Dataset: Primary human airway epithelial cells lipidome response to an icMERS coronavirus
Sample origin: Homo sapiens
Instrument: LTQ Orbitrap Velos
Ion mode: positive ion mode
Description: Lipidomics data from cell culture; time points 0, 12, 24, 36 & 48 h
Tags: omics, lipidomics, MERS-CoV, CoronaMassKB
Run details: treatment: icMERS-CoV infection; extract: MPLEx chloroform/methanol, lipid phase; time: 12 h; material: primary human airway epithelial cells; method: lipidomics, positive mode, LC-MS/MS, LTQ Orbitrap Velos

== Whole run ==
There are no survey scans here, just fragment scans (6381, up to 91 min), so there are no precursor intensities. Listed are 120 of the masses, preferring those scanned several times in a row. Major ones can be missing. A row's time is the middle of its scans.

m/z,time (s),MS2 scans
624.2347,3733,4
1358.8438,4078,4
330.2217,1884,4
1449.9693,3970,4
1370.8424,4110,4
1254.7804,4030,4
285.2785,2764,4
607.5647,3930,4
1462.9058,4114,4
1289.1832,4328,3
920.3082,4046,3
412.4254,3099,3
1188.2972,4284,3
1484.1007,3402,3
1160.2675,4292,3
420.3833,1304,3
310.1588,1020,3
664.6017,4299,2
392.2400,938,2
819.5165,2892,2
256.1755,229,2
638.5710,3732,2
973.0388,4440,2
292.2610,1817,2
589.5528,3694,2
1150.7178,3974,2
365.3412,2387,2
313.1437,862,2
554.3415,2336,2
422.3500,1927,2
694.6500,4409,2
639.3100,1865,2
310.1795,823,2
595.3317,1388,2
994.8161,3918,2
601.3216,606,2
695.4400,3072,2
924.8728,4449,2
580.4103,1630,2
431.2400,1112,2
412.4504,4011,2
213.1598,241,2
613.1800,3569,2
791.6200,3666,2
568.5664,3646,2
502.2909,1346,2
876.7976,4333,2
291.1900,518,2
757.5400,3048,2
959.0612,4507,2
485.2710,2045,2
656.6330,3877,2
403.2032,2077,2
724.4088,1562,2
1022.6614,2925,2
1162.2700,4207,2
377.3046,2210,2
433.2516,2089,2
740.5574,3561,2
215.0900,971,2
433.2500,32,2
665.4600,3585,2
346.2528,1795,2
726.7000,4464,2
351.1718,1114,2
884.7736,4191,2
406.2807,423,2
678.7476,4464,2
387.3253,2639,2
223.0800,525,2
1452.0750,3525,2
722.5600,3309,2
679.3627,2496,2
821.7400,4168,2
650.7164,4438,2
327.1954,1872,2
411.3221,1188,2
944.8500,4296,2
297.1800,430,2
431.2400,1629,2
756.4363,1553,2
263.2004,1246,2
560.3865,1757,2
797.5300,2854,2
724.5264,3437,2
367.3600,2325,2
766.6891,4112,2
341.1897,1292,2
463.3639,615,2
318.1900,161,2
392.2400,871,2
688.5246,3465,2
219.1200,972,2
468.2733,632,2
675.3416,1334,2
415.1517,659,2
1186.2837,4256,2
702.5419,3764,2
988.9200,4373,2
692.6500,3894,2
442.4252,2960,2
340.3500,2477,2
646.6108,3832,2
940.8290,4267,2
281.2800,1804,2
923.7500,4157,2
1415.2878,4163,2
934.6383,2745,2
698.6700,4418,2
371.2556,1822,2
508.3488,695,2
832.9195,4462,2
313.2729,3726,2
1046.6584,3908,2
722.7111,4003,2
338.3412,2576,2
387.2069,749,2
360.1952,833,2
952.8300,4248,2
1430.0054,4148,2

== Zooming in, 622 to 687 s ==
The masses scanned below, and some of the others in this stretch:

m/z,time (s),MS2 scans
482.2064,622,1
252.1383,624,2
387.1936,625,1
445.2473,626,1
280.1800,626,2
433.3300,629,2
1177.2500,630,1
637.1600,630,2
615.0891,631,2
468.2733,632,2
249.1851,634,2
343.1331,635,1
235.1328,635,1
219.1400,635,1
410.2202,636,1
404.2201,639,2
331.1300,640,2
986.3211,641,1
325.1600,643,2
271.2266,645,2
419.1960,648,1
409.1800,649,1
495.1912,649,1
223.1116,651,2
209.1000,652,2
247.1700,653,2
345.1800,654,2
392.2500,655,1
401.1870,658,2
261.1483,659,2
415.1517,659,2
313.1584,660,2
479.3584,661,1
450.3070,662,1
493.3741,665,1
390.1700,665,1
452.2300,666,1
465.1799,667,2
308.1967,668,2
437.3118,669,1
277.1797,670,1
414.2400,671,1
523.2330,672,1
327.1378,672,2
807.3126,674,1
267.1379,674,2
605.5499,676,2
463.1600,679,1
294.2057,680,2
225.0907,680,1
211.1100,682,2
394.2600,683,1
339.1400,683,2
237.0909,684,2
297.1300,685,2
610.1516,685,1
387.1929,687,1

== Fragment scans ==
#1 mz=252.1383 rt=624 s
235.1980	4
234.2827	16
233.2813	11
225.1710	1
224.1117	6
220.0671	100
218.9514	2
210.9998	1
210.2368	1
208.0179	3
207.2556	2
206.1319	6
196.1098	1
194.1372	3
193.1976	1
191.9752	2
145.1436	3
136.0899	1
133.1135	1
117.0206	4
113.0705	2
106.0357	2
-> Composition C17H18NO+; not identified further. This scan alone may not settle the call. Some main peaks are unassigned, so the spectrum may be mixed.

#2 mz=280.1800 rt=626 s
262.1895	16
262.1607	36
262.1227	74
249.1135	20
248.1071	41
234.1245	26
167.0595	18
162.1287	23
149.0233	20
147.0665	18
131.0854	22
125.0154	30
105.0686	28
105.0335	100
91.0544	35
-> Fragments with one fitting formula: 131.0854 C10H11+, 91.0544 C7H7+. Possible markers: 91.0544 (benzyl or tropylium).

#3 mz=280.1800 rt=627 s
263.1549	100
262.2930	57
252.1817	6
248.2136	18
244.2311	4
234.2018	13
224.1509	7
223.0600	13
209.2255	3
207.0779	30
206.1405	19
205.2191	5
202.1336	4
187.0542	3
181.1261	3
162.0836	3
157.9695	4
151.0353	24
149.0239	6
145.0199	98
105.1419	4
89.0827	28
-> Tentative composition C18H22N3+. Some main peaks are unassigned, so the spectrum may be mixed.

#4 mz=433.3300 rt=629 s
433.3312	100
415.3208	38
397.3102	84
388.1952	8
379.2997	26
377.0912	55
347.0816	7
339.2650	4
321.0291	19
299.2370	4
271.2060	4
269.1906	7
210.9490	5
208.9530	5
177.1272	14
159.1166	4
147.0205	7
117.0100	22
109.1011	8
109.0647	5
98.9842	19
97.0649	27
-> Tentative composition C27H45O4+. Estimated probability 0.63.
Assigned peaks:
- 97.0649 = C6H9O+
- 109.0647 = C7H9O+
- 109.1011 = C8H13+
- 159.1166 = C12H15+
- 177.1272 = C12H17O+
- 271.2060 = C19H27O+
- 299.2370 = C21H31O+
- 379.2997 = C27H39O+ (3 H2O lost)
- 397.3102 = C27H41O2+ (2 H2O lost)
- 415.3208 = C27H43O3+ (H2O lost)
- 433.3312 = C27H45O4+ precursor

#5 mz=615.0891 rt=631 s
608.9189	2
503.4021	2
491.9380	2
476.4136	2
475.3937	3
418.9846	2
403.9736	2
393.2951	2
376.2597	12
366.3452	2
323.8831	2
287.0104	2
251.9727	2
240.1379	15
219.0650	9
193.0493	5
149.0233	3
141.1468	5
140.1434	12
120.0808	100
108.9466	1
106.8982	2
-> Fragments with one fitting formula: 140.1434 C9H18N+, 120.0808 C8H10N+. Possible markers: 120.0808 (phenylalanine immonium).

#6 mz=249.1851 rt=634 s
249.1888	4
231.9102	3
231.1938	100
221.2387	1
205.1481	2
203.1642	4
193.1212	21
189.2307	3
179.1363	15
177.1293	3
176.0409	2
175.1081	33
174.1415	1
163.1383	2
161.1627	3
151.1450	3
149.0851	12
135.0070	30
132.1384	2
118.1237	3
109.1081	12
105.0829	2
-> Composition C16H25O2+; not identified further. This scan alone may not settle the call. Some main peaks are unassigned, so the spectrum may be mixed.

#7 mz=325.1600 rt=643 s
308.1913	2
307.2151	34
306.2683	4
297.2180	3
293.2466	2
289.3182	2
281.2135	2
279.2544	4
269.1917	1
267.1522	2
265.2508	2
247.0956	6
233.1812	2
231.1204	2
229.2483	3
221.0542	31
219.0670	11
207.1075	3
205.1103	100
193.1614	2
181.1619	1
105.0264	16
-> Composition C24H21O+; not identified further. This scan alone may not settle the call. Some main peaks are unassigned, so the spectrum may be mixed.

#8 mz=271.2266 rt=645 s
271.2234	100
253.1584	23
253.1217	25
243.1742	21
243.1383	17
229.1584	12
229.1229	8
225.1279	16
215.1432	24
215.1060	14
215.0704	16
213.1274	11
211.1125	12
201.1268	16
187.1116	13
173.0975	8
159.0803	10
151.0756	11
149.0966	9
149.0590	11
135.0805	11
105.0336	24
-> Unknown.

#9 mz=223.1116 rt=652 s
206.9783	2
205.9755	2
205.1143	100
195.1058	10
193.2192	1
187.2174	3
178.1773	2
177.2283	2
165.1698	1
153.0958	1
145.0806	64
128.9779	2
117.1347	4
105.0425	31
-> Composition C16H15O+; not identified further. This scan alone may not settle the call. Some main peaks are unassigned, so the spectrum may be mixed.

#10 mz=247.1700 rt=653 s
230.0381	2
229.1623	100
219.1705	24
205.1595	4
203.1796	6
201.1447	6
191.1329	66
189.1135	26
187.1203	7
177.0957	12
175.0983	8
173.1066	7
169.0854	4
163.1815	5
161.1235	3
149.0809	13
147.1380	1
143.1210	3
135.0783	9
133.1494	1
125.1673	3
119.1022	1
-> Composition C16H23O2+; not identified further. This scan alone may not settle the call. Some main peaks are unassigned, so the spectrum may be mixed.

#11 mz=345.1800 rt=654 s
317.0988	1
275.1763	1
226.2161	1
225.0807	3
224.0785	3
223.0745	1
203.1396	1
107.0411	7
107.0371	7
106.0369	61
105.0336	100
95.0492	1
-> Tentative composition C19H25N2O4+. This ion alone may not settle the call. Estimated probability 0.59.
Assigned peaks:
- 105.0336 = C7H5O+

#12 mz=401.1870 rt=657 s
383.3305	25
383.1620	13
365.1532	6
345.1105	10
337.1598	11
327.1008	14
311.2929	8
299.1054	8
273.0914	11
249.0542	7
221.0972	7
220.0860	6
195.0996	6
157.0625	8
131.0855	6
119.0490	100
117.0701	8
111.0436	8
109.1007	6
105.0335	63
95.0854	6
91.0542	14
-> Fragments with one fitting formula: 131.0855 C10H11+, 117.0701 C9H9+, 109.1007 C8H13+, 95.0854 C7H11+, 91.0542 C7H7+.

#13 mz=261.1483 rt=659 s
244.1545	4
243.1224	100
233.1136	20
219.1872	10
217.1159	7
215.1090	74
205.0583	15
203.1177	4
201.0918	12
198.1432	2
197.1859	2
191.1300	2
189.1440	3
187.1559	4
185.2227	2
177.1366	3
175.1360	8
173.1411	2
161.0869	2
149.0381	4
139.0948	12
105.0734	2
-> Composition C16H21O3+; not identified further. This scan alone may not settle the call. Some main peaks are unassigned, so the spectrum may be mixed.

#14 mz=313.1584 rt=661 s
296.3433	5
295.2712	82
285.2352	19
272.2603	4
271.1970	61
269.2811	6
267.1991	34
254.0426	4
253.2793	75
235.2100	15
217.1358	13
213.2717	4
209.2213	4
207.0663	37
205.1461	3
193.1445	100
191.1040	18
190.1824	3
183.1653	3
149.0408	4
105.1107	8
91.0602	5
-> Composition C23H21O+; not identified further. This scan alone may not settle the call. Some main peaks are unassigned, so the spectrum may be mixed.

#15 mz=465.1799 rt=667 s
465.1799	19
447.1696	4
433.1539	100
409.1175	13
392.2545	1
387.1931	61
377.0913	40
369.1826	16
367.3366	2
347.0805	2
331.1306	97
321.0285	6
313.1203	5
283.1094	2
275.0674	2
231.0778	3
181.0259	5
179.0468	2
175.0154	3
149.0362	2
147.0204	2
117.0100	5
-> Mass differences fit CH4O to 433.1539, C4H8 to 409.1175.

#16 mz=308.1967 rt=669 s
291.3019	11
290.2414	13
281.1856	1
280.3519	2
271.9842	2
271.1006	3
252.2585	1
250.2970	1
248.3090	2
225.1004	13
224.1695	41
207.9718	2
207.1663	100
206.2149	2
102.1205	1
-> Tentative composition C16H26N3O3+. This scan alone may not settle the call. Some main peaks are unassigned, so the spectrum may be mixed.

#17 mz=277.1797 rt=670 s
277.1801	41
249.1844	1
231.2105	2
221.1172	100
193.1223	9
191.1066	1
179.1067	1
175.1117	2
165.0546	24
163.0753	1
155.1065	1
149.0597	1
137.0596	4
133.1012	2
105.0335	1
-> Ion C17H25O3+, likely [M+H]+ of C17H24O3; structure open. Estimated probability 0.82.
Assigned peaks:
- 137.0596 = C8H9O2+
- 165.0546 = C9H9O3+
- 193.1223 = C12H17O2+ (C5H8O lost)
- 221.1172 = C13H17O3+ (C4H8 lost)
- 277.1801 = C17H25O3+ precursor

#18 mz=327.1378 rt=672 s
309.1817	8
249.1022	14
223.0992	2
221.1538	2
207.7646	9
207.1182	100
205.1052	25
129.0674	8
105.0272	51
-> Composition C23H19O2+; not identified further. This scan alone may not settle the call.

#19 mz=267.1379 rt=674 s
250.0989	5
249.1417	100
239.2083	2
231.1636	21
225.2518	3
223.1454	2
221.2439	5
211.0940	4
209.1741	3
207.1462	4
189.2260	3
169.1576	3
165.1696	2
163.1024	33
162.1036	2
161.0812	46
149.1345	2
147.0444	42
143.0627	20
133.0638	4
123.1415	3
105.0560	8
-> Composition C18H19O2+; not identified further. This scan alone may not settle the call. Some main peaks are unassigned, so the spectrum may be mixed.

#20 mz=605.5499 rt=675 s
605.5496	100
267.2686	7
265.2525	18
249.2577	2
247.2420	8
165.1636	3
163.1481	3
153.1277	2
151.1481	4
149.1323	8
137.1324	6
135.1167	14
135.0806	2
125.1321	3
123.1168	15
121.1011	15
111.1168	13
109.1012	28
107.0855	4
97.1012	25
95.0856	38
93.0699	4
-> Ion C39H73O4+, likely [M+H-H2O]+ of C39H74O5; structure open. Estimated probability 0.95. Likely class: Glycerolipids.
Assigned peaks:
- 93.0699 = C7H9+
- 95.0856 = C7H11+
- 97.1012 = C7H13+
- 107.0855 = C8H11+
- 109.1012 = C8H13+
- 111.1168 = C8H15+
- 121.1011 = C9H13+
- 123.1168 = C9H15+
- 125.1321 = C9H17+
- 135.0806 = C9H11O+
- 135.1167 = C10H15+
- 137.1324 = C10H17+
- 149.1323 = C11H17+
- 151.1481 = C11H19+
- 153.1277 = C10H17O+
- 163.1481 = C12H19+
- 165.1636 = C12H21+
- 247.2420 = C18H31+
- 249.2577 = C18H33+
- 265.2525 = C18H33O+
- 267.2686 = C18H35O+
- 605.5496 = C39H73O4+ precursor

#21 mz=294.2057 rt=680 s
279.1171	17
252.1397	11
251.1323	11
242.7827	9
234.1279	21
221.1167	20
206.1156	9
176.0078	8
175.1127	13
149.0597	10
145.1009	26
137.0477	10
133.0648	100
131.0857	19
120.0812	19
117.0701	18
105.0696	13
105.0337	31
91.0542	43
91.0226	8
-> Composition C17H28NO3+; not identified further. Estimated probability 0.99.
Assigned peaks:
- 91.0542 = C7H7+
- 105.0337 = C7H5O+
- 105.0696 = C8H9+
- 117.0701 = C9H9+
- 120.0812 = C8H10N+
- 131.0857 = C10H11+
- 133.0648 = C9H9O+
- 145.1009 = C11H13+
- 149.0597 = C9H9O2+
- 175.1127 = C12H15O+
- 221.1167 = C13H17O3+ (C4H11N lost)

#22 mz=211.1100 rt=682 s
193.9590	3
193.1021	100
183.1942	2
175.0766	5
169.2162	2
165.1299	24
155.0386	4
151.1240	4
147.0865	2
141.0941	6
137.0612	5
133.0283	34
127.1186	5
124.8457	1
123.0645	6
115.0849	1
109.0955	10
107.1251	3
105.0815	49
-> Tentative composition C15H15O+. This scan alone may not settle the call.

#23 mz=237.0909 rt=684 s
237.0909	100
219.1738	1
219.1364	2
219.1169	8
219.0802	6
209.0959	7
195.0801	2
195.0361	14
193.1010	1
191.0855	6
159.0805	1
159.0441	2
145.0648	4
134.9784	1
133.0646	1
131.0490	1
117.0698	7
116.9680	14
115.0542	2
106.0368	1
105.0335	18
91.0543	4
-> Composition C16H13O2+; not identified further. Estimated probability 1.00.
Assigned peaks:
- 91.0543 = C7H7+
- 105.0335 = C7H5O+
- 115.0542 = C9H7+
- 117.0698 = C9H9+
- 131.0490 = C9H7O+
- 133.0646 = C9H9O+
- 145.0648 = C10H9O+ (C6H4O lost)
- 159.0441 = C10H7O2+ (C6H6 lost)
- 191.0855 = C15H11+ (CH2O2 lost)
- 193.1010 = C15H13+ (CO2 lost)
- 195.0801 = C14H11O+ (C2H2O lost)
- 209.0959 = C15H13O+ (CO lost)
- 219.0802 = C16H11O+ (H2O lost)
- 237.0909 = C16H13O2+ precursor

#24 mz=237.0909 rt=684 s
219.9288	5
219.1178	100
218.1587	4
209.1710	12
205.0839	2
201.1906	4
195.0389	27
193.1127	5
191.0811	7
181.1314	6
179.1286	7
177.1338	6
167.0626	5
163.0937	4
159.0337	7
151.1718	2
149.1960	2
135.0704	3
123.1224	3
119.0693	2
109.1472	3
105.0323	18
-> Composition C16H13O2+; not identified further. This scan alone may not settle the call. Some main peaks are unassigned, so the spectrum may be mixed.

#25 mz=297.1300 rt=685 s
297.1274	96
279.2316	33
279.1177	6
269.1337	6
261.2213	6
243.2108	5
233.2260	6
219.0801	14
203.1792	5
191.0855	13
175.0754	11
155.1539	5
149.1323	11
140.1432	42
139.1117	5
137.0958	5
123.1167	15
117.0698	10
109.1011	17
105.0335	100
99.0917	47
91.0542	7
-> Fragments with one fitting formula: 123.1167 C9H15+, 117.0698 C9H9+, 109.1011 C8H13+, 99.0917 C5H11N2+, 91.0542 C7H7+. Ranked ion formulas (unconfirmed): C10H21N2O8+ 0.10.

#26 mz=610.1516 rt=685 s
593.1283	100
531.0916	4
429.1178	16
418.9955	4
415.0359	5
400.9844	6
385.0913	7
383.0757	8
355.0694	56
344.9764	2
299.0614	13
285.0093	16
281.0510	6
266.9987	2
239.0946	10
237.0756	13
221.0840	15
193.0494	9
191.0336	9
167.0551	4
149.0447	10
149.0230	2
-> Reads as siloxane background ion. Estimated probability 0.95.

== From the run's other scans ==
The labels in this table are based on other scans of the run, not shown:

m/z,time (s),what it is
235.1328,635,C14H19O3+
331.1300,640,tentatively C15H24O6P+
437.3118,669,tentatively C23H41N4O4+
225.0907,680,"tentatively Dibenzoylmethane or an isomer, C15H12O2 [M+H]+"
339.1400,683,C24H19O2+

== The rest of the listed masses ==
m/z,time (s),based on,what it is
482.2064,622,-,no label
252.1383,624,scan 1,probably C17H18NO+ (the spectrum may be mixed)
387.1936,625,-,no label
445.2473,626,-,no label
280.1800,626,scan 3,tentatively C18H22N3+ (the spectrum may be mixed)
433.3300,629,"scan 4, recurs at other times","tentatively C27H45O4+ (perhaps background, or a peak's tail)"
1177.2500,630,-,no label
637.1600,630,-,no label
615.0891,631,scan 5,no label
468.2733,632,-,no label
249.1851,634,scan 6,probably C16H25O2+ (the spectrum may be mixed)
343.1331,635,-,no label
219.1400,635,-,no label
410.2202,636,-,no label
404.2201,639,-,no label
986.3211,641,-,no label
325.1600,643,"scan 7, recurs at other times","probably C24H21O+ (the spectrum may be mixed) (perhaps background, or a peak's tail)"
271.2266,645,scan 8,no label
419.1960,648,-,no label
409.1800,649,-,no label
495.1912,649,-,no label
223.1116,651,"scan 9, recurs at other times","probably C16H15O+ (the spectrum may be mixed) (perhaps background, or a peak's tail)"
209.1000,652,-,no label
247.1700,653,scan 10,probably C16H23O2+ (the spectrum may be mixed)
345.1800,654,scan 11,tentatively C19H25N2O4+
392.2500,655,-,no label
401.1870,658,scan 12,no label
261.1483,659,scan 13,probably C16H21O3+ (the spectrum may be mixed)
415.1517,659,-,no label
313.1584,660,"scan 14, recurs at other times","probably C23H21O+ (the spectrum may be mixed) (perhaps background, or a peak's tail)"
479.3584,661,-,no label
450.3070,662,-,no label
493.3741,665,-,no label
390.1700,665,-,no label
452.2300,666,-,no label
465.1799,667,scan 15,no label
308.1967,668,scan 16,tentatively C16H26N3O3+ (the spectrum may be mixed)
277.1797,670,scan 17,probably C17H24O3 [M+H]+
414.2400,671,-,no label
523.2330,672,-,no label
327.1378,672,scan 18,probably C23H19O2+
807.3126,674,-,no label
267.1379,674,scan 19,probably C18H19O2+ (the spectrum may be mixed)
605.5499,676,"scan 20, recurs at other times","probably C39H74O5 [M+H-H2O]+ (perhaps background, or a peak's tail)"
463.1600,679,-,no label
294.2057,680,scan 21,C17H28NO3+
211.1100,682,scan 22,tentatively C15H15O+
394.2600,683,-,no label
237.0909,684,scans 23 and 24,C16H13O2+
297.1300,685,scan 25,no label
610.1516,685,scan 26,probably a siloxane background ion
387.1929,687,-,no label